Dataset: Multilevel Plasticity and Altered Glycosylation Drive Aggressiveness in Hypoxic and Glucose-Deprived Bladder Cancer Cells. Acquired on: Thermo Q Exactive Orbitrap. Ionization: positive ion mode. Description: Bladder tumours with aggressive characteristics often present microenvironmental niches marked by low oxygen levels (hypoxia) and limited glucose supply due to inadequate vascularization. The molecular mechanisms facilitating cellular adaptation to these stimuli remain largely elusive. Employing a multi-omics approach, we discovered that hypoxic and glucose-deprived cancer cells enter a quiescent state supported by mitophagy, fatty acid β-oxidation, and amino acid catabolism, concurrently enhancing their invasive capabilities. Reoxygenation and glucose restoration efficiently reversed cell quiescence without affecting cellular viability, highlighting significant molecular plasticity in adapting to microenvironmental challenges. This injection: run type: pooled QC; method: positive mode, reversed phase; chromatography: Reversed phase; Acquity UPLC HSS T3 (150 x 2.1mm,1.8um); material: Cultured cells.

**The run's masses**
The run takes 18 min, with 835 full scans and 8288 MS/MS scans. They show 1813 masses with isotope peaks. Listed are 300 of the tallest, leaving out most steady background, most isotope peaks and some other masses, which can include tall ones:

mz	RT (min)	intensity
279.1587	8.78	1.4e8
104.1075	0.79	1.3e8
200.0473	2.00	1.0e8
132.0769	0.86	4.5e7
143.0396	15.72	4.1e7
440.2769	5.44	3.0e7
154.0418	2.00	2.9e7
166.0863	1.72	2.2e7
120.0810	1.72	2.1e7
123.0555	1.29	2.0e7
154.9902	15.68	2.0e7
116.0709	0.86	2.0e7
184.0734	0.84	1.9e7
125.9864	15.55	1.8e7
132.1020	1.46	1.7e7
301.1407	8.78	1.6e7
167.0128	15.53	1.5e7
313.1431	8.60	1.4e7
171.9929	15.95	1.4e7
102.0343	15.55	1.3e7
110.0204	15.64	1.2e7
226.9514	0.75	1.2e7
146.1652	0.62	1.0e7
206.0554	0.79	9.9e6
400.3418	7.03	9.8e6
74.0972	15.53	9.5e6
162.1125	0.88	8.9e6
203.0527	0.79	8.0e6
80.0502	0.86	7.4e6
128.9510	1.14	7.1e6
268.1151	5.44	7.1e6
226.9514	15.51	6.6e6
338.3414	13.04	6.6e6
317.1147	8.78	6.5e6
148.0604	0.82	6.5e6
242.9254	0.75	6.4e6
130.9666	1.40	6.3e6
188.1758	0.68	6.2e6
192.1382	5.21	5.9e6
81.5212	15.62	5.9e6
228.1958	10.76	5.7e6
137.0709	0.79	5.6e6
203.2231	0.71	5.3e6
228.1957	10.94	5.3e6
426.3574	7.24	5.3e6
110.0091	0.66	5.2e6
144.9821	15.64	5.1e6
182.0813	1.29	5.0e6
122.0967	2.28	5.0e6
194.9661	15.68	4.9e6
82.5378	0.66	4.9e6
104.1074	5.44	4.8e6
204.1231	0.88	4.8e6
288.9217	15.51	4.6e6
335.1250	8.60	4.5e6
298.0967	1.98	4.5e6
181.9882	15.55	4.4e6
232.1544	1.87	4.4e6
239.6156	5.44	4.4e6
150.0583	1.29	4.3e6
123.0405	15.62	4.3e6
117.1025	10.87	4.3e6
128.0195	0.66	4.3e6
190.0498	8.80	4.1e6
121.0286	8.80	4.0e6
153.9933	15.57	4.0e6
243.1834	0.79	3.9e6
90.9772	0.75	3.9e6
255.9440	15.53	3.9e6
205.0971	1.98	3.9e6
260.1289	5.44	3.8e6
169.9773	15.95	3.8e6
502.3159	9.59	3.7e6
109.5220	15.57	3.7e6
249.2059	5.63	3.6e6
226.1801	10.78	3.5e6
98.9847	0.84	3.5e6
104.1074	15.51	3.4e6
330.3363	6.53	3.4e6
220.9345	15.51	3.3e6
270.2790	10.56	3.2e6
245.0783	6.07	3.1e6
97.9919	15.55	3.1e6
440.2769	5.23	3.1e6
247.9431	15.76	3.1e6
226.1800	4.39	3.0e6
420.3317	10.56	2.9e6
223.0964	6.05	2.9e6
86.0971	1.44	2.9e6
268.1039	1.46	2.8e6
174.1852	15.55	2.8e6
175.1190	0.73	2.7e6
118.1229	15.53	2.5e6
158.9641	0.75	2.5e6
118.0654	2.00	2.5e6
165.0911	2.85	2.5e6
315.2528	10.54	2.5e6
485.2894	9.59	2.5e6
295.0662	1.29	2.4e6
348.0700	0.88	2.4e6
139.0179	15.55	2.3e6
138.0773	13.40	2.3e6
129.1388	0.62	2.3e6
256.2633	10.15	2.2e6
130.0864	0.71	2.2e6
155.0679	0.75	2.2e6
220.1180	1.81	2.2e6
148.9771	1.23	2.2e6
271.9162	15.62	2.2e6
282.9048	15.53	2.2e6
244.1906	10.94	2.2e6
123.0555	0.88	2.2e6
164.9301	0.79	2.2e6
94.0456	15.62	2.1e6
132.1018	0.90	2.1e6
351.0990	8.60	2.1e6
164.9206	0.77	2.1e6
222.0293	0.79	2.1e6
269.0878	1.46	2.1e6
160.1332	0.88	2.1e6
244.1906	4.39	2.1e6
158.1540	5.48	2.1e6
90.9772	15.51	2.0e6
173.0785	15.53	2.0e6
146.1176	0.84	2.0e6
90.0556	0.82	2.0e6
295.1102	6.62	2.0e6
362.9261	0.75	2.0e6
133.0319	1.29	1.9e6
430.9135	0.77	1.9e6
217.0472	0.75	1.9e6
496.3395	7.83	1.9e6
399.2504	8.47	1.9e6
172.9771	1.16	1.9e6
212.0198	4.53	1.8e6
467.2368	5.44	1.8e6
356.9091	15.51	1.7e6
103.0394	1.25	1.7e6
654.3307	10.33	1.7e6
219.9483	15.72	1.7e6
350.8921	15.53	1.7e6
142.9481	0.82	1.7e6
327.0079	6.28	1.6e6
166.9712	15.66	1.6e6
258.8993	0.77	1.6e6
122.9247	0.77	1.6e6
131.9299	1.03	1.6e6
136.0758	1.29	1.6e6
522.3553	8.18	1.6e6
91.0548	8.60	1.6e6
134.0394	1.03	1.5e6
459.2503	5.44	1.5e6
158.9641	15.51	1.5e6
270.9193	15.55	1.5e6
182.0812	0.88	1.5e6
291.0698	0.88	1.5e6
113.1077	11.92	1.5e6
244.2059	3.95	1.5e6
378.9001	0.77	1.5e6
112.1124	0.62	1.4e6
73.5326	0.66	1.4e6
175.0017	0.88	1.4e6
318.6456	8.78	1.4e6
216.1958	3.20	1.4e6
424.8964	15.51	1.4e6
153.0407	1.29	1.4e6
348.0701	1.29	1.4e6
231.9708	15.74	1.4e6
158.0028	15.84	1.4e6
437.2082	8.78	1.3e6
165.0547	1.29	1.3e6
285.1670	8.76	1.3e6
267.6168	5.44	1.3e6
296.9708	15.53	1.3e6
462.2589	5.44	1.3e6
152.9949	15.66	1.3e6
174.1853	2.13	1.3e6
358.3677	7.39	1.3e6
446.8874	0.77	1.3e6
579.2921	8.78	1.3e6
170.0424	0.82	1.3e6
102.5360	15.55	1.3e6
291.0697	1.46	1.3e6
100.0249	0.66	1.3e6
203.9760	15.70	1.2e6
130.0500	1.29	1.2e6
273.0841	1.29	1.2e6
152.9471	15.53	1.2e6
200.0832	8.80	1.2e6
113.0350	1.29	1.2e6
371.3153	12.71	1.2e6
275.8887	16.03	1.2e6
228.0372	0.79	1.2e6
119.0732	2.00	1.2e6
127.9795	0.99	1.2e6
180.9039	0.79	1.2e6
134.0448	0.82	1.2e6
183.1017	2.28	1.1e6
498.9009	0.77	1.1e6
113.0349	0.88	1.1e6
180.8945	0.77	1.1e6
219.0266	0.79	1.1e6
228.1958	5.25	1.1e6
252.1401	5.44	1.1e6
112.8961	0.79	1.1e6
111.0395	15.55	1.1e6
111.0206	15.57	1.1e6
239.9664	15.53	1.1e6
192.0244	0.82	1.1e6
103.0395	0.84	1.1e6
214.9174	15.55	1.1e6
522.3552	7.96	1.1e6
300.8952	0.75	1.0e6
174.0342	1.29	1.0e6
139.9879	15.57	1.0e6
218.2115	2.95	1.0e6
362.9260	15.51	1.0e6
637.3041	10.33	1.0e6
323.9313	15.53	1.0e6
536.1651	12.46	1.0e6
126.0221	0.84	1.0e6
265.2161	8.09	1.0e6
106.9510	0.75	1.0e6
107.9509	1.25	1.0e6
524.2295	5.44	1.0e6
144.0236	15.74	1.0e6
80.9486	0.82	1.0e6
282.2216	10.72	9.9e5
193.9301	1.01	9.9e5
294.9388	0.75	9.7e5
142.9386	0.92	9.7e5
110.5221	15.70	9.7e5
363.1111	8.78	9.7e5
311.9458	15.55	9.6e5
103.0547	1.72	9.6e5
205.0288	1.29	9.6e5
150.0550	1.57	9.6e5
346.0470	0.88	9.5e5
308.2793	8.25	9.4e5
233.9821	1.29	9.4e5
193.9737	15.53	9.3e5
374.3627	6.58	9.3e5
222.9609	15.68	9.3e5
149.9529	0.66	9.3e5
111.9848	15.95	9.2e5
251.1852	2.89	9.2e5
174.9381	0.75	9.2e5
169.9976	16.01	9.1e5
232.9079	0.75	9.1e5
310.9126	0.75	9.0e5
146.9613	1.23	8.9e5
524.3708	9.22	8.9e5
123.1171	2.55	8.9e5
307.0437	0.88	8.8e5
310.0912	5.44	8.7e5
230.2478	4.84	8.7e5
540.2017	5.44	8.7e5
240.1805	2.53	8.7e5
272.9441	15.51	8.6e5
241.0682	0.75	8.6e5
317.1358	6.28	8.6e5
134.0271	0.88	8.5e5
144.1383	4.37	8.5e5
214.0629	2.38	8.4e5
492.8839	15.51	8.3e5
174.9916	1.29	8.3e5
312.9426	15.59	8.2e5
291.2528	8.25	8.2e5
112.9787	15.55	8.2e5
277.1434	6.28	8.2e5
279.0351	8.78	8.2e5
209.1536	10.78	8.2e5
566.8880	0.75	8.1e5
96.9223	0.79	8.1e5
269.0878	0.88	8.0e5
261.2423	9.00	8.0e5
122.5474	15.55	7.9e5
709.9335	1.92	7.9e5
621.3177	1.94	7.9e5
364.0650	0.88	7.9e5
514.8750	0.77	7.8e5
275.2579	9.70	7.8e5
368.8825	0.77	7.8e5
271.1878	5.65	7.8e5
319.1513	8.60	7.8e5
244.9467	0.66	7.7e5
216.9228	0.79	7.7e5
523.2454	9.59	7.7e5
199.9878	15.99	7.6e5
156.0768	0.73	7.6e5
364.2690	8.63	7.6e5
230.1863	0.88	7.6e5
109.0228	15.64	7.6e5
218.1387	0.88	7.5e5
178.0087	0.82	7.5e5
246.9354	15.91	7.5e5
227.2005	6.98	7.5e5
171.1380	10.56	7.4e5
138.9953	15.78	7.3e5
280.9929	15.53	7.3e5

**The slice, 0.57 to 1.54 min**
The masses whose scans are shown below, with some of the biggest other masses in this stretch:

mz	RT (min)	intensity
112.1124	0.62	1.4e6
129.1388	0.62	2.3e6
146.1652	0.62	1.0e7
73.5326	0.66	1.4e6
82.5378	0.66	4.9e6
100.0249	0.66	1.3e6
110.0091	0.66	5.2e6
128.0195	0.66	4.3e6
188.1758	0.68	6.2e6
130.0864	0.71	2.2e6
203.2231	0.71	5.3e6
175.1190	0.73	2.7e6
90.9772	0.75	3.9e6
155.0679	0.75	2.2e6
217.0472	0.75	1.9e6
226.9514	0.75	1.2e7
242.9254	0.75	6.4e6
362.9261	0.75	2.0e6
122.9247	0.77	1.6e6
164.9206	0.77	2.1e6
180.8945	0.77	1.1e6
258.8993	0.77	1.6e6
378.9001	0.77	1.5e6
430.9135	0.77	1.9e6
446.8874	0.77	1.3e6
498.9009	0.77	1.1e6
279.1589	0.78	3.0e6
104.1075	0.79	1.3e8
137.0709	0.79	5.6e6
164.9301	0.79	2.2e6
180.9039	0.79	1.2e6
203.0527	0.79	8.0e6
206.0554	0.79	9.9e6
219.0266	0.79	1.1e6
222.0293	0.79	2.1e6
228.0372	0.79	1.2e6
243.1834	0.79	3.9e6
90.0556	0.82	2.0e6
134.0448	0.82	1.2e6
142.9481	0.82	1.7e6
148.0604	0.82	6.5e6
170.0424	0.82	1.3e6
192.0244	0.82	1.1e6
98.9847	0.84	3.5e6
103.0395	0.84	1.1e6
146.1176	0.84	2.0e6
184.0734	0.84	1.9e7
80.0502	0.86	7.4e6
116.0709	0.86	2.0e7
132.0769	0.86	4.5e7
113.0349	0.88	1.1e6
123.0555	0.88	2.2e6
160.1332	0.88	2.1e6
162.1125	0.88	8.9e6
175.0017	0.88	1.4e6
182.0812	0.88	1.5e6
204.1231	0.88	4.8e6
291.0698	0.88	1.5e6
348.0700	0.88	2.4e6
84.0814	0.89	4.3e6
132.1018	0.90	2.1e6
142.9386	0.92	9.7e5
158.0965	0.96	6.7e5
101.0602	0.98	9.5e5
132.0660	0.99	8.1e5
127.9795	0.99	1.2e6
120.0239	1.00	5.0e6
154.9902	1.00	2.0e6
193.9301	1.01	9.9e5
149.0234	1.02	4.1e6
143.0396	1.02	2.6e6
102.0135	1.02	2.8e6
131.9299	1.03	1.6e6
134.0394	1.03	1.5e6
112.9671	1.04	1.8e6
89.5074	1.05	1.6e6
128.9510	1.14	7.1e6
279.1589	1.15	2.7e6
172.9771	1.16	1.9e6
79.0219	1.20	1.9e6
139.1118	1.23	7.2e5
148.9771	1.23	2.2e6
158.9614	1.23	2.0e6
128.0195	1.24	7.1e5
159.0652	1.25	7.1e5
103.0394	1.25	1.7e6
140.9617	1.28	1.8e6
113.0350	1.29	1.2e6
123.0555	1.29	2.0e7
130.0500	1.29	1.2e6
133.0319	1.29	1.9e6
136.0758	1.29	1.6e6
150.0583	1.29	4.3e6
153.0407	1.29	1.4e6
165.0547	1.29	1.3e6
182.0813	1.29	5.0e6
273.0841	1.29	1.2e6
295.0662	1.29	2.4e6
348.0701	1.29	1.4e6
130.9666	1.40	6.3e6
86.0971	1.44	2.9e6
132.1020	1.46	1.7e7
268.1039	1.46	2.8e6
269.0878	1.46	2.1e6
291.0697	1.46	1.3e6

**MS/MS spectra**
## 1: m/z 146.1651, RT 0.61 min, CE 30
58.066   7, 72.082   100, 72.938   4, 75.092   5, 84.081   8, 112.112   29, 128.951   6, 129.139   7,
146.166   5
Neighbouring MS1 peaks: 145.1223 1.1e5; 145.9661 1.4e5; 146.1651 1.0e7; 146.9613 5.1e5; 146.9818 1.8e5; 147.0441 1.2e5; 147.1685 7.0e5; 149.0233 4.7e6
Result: Level 2: spermidine | C7H19N3 | [M+H]+ | NCCCCNCCCN No standard was run, so an isomer is possible.
Assigned peaks:
m/z 58.066 C3H8N+ (loss of C4H12N2)
m/z 72.082 C4H10N+ (loss of C3H10N2)
m/z 75.092 C3H11N2+ (loss of C4H9N)
m/z 129.139 C7H17N2+ (loss of NH3)
m/z 146.166 precursor

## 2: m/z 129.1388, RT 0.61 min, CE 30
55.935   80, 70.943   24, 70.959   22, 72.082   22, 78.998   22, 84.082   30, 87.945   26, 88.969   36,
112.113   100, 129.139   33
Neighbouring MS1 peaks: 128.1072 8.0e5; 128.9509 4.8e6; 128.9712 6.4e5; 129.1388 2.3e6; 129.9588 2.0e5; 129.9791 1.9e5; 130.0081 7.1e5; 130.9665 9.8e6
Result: Appears at about the same time as scan 1, and the two masses fit one molecule, C7H19N3, as [M+H]+ there and [M+H-NH3]+ here. That would make the ion C7H17N2+.

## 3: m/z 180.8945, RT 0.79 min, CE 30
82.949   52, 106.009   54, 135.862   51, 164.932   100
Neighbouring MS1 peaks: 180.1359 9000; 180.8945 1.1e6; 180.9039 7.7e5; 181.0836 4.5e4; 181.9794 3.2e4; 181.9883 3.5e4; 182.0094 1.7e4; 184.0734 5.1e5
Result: Likely inorganic or metal-containing ion. (p = 0.65)

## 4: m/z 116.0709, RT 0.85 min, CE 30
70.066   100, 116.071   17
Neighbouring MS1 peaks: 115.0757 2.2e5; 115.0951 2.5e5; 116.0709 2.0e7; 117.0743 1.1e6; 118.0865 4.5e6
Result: Ion formula C5H10NO2+; adduct and structure open. (p = 1.00). Likely class: Carboxylic acids and derivatives. Possibly formed in the source.
Assigned peaks:
m/z 70.066 C4H8N+ (loss of CH2O2)
m/z 116.071 precursor

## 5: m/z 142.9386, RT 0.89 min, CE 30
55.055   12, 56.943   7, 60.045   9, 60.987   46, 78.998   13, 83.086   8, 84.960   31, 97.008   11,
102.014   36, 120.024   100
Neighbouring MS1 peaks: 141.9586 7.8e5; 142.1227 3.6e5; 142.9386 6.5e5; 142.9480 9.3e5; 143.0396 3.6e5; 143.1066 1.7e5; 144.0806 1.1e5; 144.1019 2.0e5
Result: Formula: undetermined. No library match. The spectrum may be mixed.

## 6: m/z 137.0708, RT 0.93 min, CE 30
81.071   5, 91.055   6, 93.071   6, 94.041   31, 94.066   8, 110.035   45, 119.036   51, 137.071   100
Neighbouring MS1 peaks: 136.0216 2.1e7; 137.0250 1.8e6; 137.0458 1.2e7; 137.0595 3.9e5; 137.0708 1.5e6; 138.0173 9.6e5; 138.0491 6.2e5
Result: Ion formula C7H9N2O+; adduct and structure open. The spectrum may be mixed.

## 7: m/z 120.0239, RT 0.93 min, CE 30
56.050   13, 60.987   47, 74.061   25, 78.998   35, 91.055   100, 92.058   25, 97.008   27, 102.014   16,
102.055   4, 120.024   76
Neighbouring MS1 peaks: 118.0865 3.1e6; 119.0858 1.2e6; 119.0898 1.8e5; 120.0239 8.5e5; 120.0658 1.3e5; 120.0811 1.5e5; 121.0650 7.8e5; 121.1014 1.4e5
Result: Neutral losses: H2O to 102.014. Formula: undetermined. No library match.

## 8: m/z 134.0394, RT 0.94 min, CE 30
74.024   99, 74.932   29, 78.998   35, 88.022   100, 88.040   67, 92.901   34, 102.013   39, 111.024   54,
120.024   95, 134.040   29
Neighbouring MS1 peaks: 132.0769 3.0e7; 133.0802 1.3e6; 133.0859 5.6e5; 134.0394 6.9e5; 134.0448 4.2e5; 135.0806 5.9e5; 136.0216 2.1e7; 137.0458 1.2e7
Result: Neutral losses: CH4O to 102.013. Formula: undetermined. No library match. The spectrum may be mixed.

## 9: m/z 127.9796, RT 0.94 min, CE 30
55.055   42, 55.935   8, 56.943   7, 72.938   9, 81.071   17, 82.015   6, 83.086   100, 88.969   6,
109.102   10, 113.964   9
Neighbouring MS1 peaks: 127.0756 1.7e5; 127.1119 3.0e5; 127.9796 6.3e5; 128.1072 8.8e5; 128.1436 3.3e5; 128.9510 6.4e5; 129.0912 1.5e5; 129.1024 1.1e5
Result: Formula: undetermined. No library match. The spectrum may be mixed.

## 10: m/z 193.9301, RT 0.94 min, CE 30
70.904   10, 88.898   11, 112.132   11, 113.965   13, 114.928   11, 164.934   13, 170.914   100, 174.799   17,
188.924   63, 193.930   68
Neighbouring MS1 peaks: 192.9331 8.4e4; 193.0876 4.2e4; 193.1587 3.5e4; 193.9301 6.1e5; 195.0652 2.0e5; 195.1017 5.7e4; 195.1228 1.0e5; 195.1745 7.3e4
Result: Likely inorganic or metal-containing ion. (p = 0.65)

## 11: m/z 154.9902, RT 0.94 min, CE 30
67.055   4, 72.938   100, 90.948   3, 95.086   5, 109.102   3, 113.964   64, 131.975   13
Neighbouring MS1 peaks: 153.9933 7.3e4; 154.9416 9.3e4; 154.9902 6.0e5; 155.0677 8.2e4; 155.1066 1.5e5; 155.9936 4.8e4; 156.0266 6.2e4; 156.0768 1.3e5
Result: Likely inorganic or metal-containing ion. (p = 0.80)

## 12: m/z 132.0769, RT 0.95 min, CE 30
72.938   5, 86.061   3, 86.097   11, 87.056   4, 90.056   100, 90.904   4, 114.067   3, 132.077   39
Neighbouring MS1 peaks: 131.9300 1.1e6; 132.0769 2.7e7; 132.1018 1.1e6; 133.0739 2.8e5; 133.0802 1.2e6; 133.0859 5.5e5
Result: [M+H]+ of C4H9N3O2, probably Creatine, CN(CC(=O)O)C(=N)N. (p = 0.88). Likely class: Carboxylic acids and derivatives.
Assigned peaks:
m/z 87.056 C3H7N2O+ (loss of CH3NO)
m/z 90.056 C3H8NO2+ (loss of CH2N2)
m/z 132.077 precursor
Chance of each structure for C4H9N3O2 [M+H]+:
Creatine, CN(CC(=O)O)C(=N)N, p=0.88
not listed, p=0.12

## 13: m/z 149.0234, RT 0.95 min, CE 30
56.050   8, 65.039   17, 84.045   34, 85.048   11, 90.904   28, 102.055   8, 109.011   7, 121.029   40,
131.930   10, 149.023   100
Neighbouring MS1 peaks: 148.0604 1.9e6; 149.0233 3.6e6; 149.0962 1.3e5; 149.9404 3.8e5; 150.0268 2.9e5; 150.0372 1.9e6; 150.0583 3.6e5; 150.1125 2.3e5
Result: Ion formula C8H5O3+; adduct and structure open. Possibly formed in the source.

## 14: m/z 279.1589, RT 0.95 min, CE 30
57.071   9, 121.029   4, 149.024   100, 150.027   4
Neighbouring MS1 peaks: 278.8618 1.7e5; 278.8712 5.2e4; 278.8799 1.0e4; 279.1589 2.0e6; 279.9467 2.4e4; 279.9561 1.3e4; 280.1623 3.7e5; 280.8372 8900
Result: [M+H]+ of C16H22O4; a weak lead is Dibutyl phthalate, CCCCOC(=O)c1ccccc1C(=O)OCCCC or something close to it. (p = 0.68).
Assigned peaks:
m/z 57.071 C4H9+
m/z 149.024 C8H5O3+

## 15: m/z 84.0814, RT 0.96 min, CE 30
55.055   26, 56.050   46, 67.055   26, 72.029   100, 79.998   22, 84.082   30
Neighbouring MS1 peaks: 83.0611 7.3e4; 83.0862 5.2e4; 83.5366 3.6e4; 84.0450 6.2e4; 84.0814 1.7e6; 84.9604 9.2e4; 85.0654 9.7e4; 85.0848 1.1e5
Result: Neutral losses: NH3 to 67.055, C2H4 to 56.050. Fragments with one fitting formula: 67.055 C5H7+. Formula: undetermined. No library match.

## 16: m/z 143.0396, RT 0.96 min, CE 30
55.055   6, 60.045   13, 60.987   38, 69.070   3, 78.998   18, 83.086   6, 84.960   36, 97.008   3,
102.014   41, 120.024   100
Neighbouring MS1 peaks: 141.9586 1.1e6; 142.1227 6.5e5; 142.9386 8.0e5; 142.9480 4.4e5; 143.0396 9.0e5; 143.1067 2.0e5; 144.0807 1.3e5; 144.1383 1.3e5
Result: Formula: undetermined. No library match. The spectrum may be mixed.

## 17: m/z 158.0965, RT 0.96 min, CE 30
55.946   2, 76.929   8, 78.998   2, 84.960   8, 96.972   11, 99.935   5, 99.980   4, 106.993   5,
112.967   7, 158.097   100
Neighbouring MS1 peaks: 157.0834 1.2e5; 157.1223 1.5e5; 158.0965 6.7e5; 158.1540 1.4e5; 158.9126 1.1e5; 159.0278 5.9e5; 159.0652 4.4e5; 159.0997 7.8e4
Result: Best ion formula, uncertain: C11H12N+. Possibly formed in the source.

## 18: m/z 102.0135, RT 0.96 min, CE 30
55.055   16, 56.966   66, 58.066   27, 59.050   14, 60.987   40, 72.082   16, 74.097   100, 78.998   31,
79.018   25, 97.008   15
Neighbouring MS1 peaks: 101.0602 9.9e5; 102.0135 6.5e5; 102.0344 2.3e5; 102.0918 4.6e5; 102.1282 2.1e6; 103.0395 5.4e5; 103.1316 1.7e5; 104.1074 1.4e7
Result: Formula: undetermined. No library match. The spectrum may be mixed.

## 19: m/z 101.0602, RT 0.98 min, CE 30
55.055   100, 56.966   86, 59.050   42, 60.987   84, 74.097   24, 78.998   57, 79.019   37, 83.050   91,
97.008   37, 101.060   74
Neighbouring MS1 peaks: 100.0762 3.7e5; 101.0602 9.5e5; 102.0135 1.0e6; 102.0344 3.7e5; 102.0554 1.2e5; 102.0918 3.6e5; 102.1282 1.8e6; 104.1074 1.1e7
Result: Likely formula C5H8O2 ([M+H]+, ion C5H9O2+).

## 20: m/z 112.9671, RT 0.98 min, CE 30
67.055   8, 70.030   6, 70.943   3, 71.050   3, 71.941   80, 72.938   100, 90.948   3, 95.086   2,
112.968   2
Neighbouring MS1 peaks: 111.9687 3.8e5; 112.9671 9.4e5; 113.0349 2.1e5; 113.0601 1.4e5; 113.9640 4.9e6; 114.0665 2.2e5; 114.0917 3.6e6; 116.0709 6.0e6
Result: Likely inorganic or metal-containing ion. (p = 0.80)

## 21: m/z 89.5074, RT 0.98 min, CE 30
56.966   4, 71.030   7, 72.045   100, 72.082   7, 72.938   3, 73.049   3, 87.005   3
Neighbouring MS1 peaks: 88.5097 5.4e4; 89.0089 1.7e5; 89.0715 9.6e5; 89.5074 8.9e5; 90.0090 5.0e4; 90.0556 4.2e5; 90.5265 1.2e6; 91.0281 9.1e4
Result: Formula: undetermined. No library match. The spectrum may be mixed.

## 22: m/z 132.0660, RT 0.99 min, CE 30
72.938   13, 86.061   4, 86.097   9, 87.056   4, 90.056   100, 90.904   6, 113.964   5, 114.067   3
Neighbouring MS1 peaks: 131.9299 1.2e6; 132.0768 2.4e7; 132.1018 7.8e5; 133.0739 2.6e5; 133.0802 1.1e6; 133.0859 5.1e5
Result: Likely formula C5H9NO3 ([M+H]+, ion C5H10NO3+). (p = 0.84) The spectrum may be mixed.
Assigned peaks:
m/z 86.061 C4H8NO+ (loss of CH2O2)
m/z 90.056 C3H8NO2+ (loss of C2H2O)
Chance of each structure for C5H9NO3 [M+H]+:
N-acetylalanine, CC(=O)NC(C)C(=O)O, p=0.19
2-(1-hydroxyethenylamino)propanoic acid, C=C(O)NC(C)C(=O)O, p=0.14
4-hydroxyproline, O=C(O)C1CC(O)CN1, p=0.06
not listed, p=0.61

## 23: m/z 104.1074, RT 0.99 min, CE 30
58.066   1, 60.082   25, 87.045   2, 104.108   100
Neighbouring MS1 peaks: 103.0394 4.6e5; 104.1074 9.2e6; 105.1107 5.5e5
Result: [M]+ of C5H14NO, probably Choline, C[N+](C)(C)CCO. (p = 0.83).
Assigned peaks:
m/z 60.082 C3H10N+ protonated trimethylamine
m/z 104.108 precursor
Chance of each structure for C5H14NO [M]+:
Choline, C[N+](C)(C)CCO, p=0.83
not listed, p=0.17

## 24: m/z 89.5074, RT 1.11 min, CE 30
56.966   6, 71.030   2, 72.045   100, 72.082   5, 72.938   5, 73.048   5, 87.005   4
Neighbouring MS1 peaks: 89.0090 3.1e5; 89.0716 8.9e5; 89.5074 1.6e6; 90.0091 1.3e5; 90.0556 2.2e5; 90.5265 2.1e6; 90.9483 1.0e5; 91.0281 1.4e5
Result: Formula: undetermined. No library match. The spectrum may be mixed.

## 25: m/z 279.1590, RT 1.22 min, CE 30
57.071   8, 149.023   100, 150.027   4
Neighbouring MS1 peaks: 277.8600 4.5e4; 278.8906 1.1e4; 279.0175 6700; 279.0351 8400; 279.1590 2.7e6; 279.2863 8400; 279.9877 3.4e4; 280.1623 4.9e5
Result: [M+H]+ of C16H22O4; a weak lead is Dibutyl phthalate, CCCCOC(=O)c1ccccc1C(=O)OCCCC or something close to it. (p = 0.68).
Assigned peaks:
m/z 57.071 C4H9+
m/z 149.023 C8H5O3+

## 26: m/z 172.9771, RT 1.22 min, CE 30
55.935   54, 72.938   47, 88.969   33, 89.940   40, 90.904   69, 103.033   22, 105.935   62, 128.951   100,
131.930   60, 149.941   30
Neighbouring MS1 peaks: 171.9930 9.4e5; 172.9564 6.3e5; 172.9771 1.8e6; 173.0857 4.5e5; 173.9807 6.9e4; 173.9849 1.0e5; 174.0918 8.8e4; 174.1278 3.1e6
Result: Likely inorganic or metal-containing ion. (p = 0.80)

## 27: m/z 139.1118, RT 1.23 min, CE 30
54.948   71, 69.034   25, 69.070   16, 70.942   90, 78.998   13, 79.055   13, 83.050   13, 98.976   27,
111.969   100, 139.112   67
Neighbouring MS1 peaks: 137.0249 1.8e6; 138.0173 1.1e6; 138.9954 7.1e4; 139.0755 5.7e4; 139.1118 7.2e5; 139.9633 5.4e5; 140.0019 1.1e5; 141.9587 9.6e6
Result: Ion formula C9H15O+; adduct and structure open. Much of the strong signal is not assigned to this ion.

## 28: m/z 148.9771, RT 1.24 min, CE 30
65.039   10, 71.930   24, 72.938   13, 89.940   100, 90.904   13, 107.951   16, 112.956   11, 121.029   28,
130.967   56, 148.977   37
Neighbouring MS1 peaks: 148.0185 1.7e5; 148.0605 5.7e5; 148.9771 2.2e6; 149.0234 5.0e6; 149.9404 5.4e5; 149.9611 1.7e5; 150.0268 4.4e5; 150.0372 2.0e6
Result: Likely inorganic or metal-containing ion. (p = 0.80) The spectrum may be mixed.

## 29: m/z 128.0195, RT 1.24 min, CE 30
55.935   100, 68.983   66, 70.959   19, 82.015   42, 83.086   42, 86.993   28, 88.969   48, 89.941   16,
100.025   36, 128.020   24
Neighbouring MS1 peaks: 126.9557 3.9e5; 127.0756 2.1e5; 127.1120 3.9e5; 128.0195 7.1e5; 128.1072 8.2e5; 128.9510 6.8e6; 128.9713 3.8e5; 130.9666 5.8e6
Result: Neutral losses: CO to 100.025, CH2O2 to 82.015. Formula: undetermined. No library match. The spectrum may be mixed.

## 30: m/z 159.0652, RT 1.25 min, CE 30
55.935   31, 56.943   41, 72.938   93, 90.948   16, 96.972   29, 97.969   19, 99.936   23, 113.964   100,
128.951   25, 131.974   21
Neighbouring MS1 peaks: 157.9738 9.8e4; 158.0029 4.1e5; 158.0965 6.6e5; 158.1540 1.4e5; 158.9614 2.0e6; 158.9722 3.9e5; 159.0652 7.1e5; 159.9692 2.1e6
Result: Best ion formula, uncertain: C7H11O4+. The call may need more than this one scan. Much of the strong signal is not assigned to this ion. The spectrum may be mixed.

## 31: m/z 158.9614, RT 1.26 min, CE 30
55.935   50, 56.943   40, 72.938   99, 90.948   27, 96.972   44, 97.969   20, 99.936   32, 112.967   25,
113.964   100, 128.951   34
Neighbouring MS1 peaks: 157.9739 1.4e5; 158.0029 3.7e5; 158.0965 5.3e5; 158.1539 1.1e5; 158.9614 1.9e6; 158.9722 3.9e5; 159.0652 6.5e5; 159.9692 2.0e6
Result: Likely salt cluster ion. (p = 0.80)

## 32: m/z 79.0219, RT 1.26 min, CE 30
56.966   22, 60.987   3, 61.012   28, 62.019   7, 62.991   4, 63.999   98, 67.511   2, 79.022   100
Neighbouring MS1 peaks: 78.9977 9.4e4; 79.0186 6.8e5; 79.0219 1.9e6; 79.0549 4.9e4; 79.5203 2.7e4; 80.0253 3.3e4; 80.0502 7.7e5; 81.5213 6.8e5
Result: Best ion formula, uncertain: C2H7OS+. (p = 0.90).
Assigned peaks:
m/z 61.012 C2H5S+ (loss of H2O)
m/z 79.022 precursor
Chance of each structure for C2H6OS [M+H]+:
Dimethyl sulfoxide, C[S+](C)[O-], p=0.40
2-Mercaptoethanol, OCCS, p=0.04
not listed, p=0.56

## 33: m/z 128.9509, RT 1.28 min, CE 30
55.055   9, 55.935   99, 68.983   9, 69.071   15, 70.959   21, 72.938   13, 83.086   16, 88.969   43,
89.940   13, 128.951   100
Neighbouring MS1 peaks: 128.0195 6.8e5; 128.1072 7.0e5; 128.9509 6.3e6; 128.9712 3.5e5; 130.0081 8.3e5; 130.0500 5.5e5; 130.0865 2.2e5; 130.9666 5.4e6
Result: Probably not a sample metabolite as such: iron adduct ion, FeC2H3NO2+. (p = 0.97)

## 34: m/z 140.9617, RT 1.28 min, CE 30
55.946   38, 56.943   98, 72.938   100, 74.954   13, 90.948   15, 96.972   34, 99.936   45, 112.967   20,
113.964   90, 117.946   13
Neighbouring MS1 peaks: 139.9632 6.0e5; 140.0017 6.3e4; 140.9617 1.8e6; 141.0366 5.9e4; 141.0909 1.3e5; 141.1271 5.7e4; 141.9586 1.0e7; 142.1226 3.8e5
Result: Likely inorganic or metal-containing ion. (p = 0.80)

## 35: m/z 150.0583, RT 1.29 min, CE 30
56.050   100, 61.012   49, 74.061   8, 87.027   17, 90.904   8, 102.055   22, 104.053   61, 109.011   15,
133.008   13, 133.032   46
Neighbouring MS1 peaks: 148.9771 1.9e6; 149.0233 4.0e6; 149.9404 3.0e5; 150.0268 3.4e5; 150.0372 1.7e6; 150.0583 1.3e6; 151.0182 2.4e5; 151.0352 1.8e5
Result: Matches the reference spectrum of Methionine. Formula C5H11NO2S, ion [M+H]+, structure CSCCC(N)C(=O)O.
Assigned peaks:
m/z 56.050 C3H6N+ (loss of C2H6O2S)
m/z 61.012 C2H5S+ (loss of C3H7NO2)
m/z 74.061 C3H8NO+ (loss of C2H4OS)
m/z 87.027 C4H7S+ (loss of CH5NO2)
m/z 102.055 C4H8NO2+ (loss of CH4S)
m/z 104.053 C4H10NS+ (loss of CH2O2)
m/z 133.032 C5H9O2S+ (loss of NH3)

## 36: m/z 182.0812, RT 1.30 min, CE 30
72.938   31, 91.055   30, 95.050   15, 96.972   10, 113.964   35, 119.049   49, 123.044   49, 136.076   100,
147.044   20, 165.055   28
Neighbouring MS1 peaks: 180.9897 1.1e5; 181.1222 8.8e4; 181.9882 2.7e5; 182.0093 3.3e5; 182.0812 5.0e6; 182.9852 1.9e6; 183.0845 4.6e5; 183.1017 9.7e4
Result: Tentatively Tyrosine, NC(Cc1ccc(O)cc1)C(=O)O (C9H11NO3, [M+H]+). A better scan would help confirm this. (p = 0.66).
Assigned peaks:
m/z 91.055 C7H7+ (loss of C2H5NO3)
m/z 95.050 C6H7O+ (loss of C3H5NO2)
m/z 119.049 C8H7O+ (loss of CH5NO2)
m/z 123.044 C7H7O2+ (loss of C2H5NO)
m/z 136.076 C8H10NO+ (loss of CH2O2)
m/z 147.044 C9H7O2+ (loss of H2O + NH3)
m/z 165.055 C9H9O3+ (loss of NH3)
Chance of each structure for C9H11NO3 [M+H]+:
Tyrosine, NC(Cc1ccc(O)cc1)C(=O)O, p=0.66
not listed, p=0.34

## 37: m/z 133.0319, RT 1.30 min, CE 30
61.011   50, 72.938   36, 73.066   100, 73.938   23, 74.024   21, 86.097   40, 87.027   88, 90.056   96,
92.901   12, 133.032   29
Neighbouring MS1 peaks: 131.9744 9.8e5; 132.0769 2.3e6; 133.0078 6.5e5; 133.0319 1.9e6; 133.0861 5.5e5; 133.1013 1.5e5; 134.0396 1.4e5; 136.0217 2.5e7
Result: Comes out with scan 35, and the two masses fit one molecule, C5H11NO2S, as [M+H]+ there and [M+H-NH3]+ here. Going by this scan only: Neutral losses: CH2O2 to 87.027. Fragments with one fitting formula: 73.066 C4H9O+. Formula: undetermined. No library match.

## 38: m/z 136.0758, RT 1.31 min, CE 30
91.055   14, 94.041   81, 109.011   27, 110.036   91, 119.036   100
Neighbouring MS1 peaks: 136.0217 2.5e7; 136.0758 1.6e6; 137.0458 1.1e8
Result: Comes out with scan 36, whose fragments include this mass, so it may be a piece formed before the scan. From this scan alone: Ion formula C8H10NO+; adduct and structure open. A better scan would help confirm this. The spectrum may be mixed.

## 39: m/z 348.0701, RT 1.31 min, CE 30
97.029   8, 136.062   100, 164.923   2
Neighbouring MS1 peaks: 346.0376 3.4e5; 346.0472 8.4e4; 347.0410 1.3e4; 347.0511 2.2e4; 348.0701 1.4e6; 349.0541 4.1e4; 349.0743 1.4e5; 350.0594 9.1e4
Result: [M+H]+ of C10H14N5O7P; a weak lead is adenosine 5'-monophosphate, Nc1ncnc2c1ncn2C1OC(COP(=O)(O)O)C(O)C1O or something close to it. (p = 0.61).
Assigned peaks:
m/z 97.029 C5H5O2+
Chance of each structure for C10H14N5O7P [M+H]+:
adenosine 5'-monophosphate, Nc1ncnc2c1ncn2C1OC(COP(=O)(O)O)C(O)C1O, p=0.41
2'-Adenylic acid, Nc1ncnc2c1ncn2C1OC(CO)C(O)C1OP(=O)(O)O, p=0.22
3'-AMP, Nc1ncnc2c1ncn2C1OC(CO)C(OP(=O)(O)O)C1O, p=0.05
Alpha-adenosine monophosphate, Nc1ncnc2ncn(C3OC(COP(=O)(O)O)C(O)C3O)c12, p=0.04
not listed, p=0.28

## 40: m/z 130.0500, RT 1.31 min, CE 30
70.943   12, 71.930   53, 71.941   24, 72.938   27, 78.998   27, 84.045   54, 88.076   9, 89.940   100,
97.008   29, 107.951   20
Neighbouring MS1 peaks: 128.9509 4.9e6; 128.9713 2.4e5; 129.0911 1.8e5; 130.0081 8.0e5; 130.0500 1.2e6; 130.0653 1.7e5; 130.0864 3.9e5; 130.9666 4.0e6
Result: Best ion formula, uncertain: C5H8NO3+. A better scan would help confirm this. Much of the strong signal is not assigned to this ion. The spectrum may be mixed.

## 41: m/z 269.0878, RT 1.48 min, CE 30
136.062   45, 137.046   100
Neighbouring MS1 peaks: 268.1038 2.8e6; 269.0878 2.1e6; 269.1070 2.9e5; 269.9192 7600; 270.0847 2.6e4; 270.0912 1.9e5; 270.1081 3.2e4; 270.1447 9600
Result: Tentatively Inosine, O=c1nc[nH]c2c1ncn2C1OC(CO)C(O)C1O (C10H12N4O5, [M+H]+). (p = 0.68).
Assigned peaks:
m/z 136.062 C4H10NO4+
m/z 137.046 C5H5N4O+
Chance of each structure for C10H12N4O5 [M+H]+:
Inosine, O=c1nc[nH]c2c1ncn2C1OC(CO)C(O)C1O, p=0.68
Allopurinol riboside, OCC1OC(n2ncc3c(O)ncnc32)C(O)C1O, p=0.15
not listed, p=0.17

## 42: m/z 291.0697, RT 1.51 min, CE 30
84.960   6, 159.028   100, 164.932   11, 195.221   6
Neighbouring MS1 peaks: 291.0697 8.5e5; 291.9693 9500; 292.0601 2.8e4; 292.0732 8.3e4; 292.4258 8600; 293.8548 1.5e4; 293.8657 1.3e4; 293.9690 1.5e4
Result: Appears at about the same time as scan 41, and together they fit one molecule, C10H12N4O5, as [M+H]+ there and [M+Na]+ here. [M+Na]+ of C10H12N4O5; a weak lead is Inosine, O=c1nc[nH]c2c1ncn2C1OC(CO)C(O)C1O or something close to it. (p = 0.52).
Assigned peaks:
m/z 159.028 C5H4N4NaO+
Chance of each structure for C10H12N4O5 [M+Na]+:
Inosine, O=c1nc[nH]c2c1ncn2C1OC(CO)C(O)C1O, p=0.41
not listed, p=0.59

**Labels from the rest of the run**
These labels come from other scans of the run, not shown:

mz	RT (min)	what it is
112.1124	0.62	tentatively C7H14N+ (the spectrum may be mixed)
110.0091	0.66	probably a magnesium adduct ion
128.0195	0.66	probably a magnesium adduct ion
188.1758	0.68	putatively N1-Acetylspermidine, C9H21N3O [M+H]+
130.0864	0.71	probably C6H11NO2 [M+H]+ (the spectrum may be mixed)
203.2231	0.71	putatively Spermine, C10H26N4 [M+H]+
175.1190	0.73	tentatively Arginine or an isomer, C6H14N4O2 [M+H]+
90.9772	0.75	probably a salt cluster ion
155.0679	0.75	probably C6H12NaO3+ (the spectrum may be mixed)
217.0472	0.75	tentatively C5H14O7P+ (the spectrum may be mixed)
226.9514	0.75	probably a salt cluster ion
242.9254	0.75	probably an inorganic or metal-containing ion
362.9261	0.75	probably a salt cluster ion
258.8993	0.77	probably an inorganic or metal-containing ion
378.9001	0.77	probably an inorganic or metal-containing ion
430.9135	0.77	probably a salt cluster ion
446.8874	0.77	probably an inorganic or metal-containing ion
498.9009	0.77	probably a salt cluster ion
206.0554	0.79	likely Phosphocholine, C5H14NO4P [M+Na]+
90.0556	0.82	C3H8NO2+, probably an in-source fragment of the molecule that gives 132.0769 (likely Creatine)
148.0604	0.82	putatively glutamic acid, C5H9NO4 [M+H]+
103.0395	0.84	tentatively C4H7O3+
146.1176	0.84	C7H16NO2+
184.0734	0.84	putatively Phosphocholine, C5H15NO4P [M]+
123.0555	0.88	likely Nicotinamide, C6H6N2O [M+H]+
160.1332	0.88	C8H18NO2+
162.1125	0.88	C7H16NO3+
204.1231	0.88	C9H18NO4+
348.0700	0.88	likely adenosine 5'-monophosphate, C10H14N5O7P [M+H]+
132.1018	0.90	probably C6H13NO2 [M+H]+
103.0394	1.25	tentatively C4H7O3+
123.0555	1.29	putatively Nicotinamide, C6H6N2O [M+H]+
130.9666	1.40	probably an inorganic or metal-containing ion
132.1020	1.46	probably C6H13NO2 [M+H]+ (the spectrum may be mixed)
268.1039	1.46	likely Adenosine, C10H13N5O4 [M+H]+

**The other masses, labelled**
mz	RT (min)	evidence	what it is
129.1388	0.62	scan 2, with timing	probably [M+H-NH3]+ of the molecule that gives 146.1652 (putatively spermidine)
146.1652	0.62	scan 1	putatively spermidine, C7H19N3 [M+H]+
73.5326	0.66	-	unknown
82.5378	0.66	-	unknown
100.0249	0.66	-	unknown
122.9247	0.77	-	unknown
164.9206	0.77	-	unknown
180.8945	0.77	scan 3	probably an inorganic or metal-containing ion
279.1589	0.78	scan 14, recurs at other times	tentatively Dibutyl phthalate or an isomer, C16H22O4 [M+H]+, usually a lab contaminant (perhaps background, or a peak's tail)
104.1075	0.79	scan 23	likely Choline, C5H14NO [M]+
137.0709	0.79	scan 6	probably C7H9N2O+ (the spectrum may be mixed)
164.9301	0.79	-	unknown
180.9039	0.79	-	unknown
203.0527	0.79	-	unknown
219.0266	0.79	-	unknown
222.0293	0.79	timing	probably [M+K]+ of the molecule that gives 206.0554 (likely Phosphocholine)
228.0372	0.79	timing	probably [M+2Na-H]+ of the molecule that gives 206.0554 (likely Phosphocholine)
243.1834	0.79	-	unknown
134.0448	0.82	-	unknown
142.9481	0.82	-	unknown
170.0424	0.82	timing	probably [M+Na]+ of the molecule that gives 148.0604 (putatively glutamic acid)
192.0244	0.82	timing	probably [M+2Na-H]+ of the molecule that gives 148.0604 (putatively glutamic acid)
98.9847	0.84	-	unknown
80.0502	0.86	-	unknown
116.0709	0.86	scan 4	C5H10NO2+
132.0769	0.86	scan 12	likely Creatine, C4H9N3O2 [M+H]+
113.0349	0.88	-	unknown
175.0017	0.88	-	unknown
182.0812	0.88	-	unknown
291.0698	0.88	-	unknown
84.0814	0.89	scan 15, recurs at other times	unknown (perhaps background, or a peak's tail)
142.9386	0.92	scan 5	unknown
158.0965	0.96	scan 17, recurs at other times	tentatively C11H12N+ (perhaps background, or a peak's tail)
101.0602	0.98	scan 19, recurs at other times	probably C5H8O2 [M+H]+ (perhaps background, or a peak's tail)
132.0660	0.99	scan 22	probably C5H9NO3 [M+H]+ (the spectrum may be mixed)
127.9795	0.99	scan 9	unknown
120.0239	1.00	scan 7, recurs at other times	unknown (perhaps background, or a peak's tail)
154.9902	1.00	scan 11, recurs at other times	probably an inorganic or metal-containing ion (perhaps background, or a peak's tail)
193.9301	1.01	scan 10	probably an inorganic or metal-containing ion
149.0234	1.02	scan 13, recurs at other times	probably C8H5O3+ (perhaps background, or a peak's tail)
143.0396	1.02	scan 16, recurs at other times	unknown (perhaps background, or a peak's tail)
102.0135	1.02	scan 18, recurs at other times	unknown (perhaps background, or a peak's tail)
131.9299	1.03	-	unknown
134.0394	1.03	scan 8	unknown
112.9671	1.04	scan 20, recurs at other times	probably an inorganic or metal-containing ion (perhaps background, or a peak's tail)
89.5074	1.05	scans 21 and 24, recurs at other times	unknown (perhaps background, or a peak's tail)
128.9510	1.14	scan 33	probably an iron adduct ion
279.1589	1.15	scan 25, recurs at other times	tentatively Dibutyl phthalate or an isomer, C16H22O4 [M+H]+, usually a lab contaminant (perhaps background, or a peak's tail)
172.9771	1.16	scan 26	probably an inorganic or metal-containing ion
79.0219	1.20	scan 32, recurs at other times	tentatively C2H7OS+ (perhaps background, or a peak's tail)
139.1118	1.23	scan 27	probably C9H15O+ (the spectrum may be mixed)
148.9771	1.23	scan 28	probably an inorganic or metal-containing ion
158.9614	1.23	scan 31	probably a salt cluster ion
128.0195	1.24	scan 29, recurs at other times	unknown (perhaps background, or a peak's tail)
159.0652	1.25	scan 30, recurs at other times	tentatively C7H11O4+ (the spectrum may be mixed) (perhaps background, or a peak's tail)
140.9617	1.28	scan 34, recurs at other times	probably an inorganic or metal-containing ion (perhaps background, or a peak's tail)
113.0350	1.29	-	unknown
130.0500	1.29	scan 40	tentatively C5H8NO3+ (the spectrum may be mixed)
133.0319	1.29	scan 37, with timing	probably [M+H-NH3]+ of the molecule that gives 150.0583 (putatively Methionine)
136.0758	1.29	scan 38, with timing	C8H10NO+, probably an in-source fragment of the molecule that gives 182.0813 (tentatively Tyrosine)
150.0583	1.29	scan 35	putatively Methionine, C5H11NO2S [M+H]+
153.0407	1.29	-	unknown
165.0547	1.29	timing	probably [M+H-NH3]+ of the molecule that gives 182.0813 (tentatively Tyrosine)
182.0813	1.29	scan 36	tentatively Tyrosine, C9H11NO3 [M+H]+
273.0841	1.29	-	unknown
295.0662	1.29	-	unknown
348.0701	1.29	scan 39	tentatively adenosine 5'-monophosphate or an isomer, C10H14N5O7P [M+H]+
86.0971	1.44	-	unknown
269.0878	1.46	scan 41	tentatively Inosine, C10H12N4O5 [M+H]+
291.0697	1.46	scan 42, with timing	probably [M+Na]+ of the molecule that gives 269.0878 (tentatively Inosine)

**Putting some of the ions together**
- At 0.62 min, 2 masses probably come from one molecule, putatively spermidine (C7H19N3): 146.1652 [M+H]+ and 129.1388 [M+H-NH3]+.
- At 0.79 min, 3 masses probably come from one molecule, likely Phosphocholine (C5H14NO4P): 206.0554 [M+Na]+, 222.0293 [M+K]+ and 228.0372 [M+2Na-H]+.
- At 0.82 min, 3 masses probably come from one molecule, putatively glutamic acid (C5H9NO4): 148.0604 [M+H]+, 170.0424 [M+Na]+ and 192.0244 [M+2Na-H]+.
- At 0.86 min, 2 masses probably come from one molecule, likely Creatine (C4H9N3O2): 132.0769 [M+H]+ and 90.0556 fragment.
- At 1.29 min, 2 masses probably come from one molecule, putatively Methionine (C5H11NO2S): 150.0583 [M+H]+ and 133.0319 [M+H-NH3]+.
- At 1.29 min, 3 masses probably come from one molecule, tentatively Tyrosine (C9H11NO3): 182.0813 [M+H]+, 165.0547 [M+H-NH3]+ and 136.0758 fragment.
- At 1.46 min, 2 masses probably come from one molecule, tentatively Inosine (C10H12N4O5): 269.0878 [M+H]+ and 291.0697 [M+Na]+.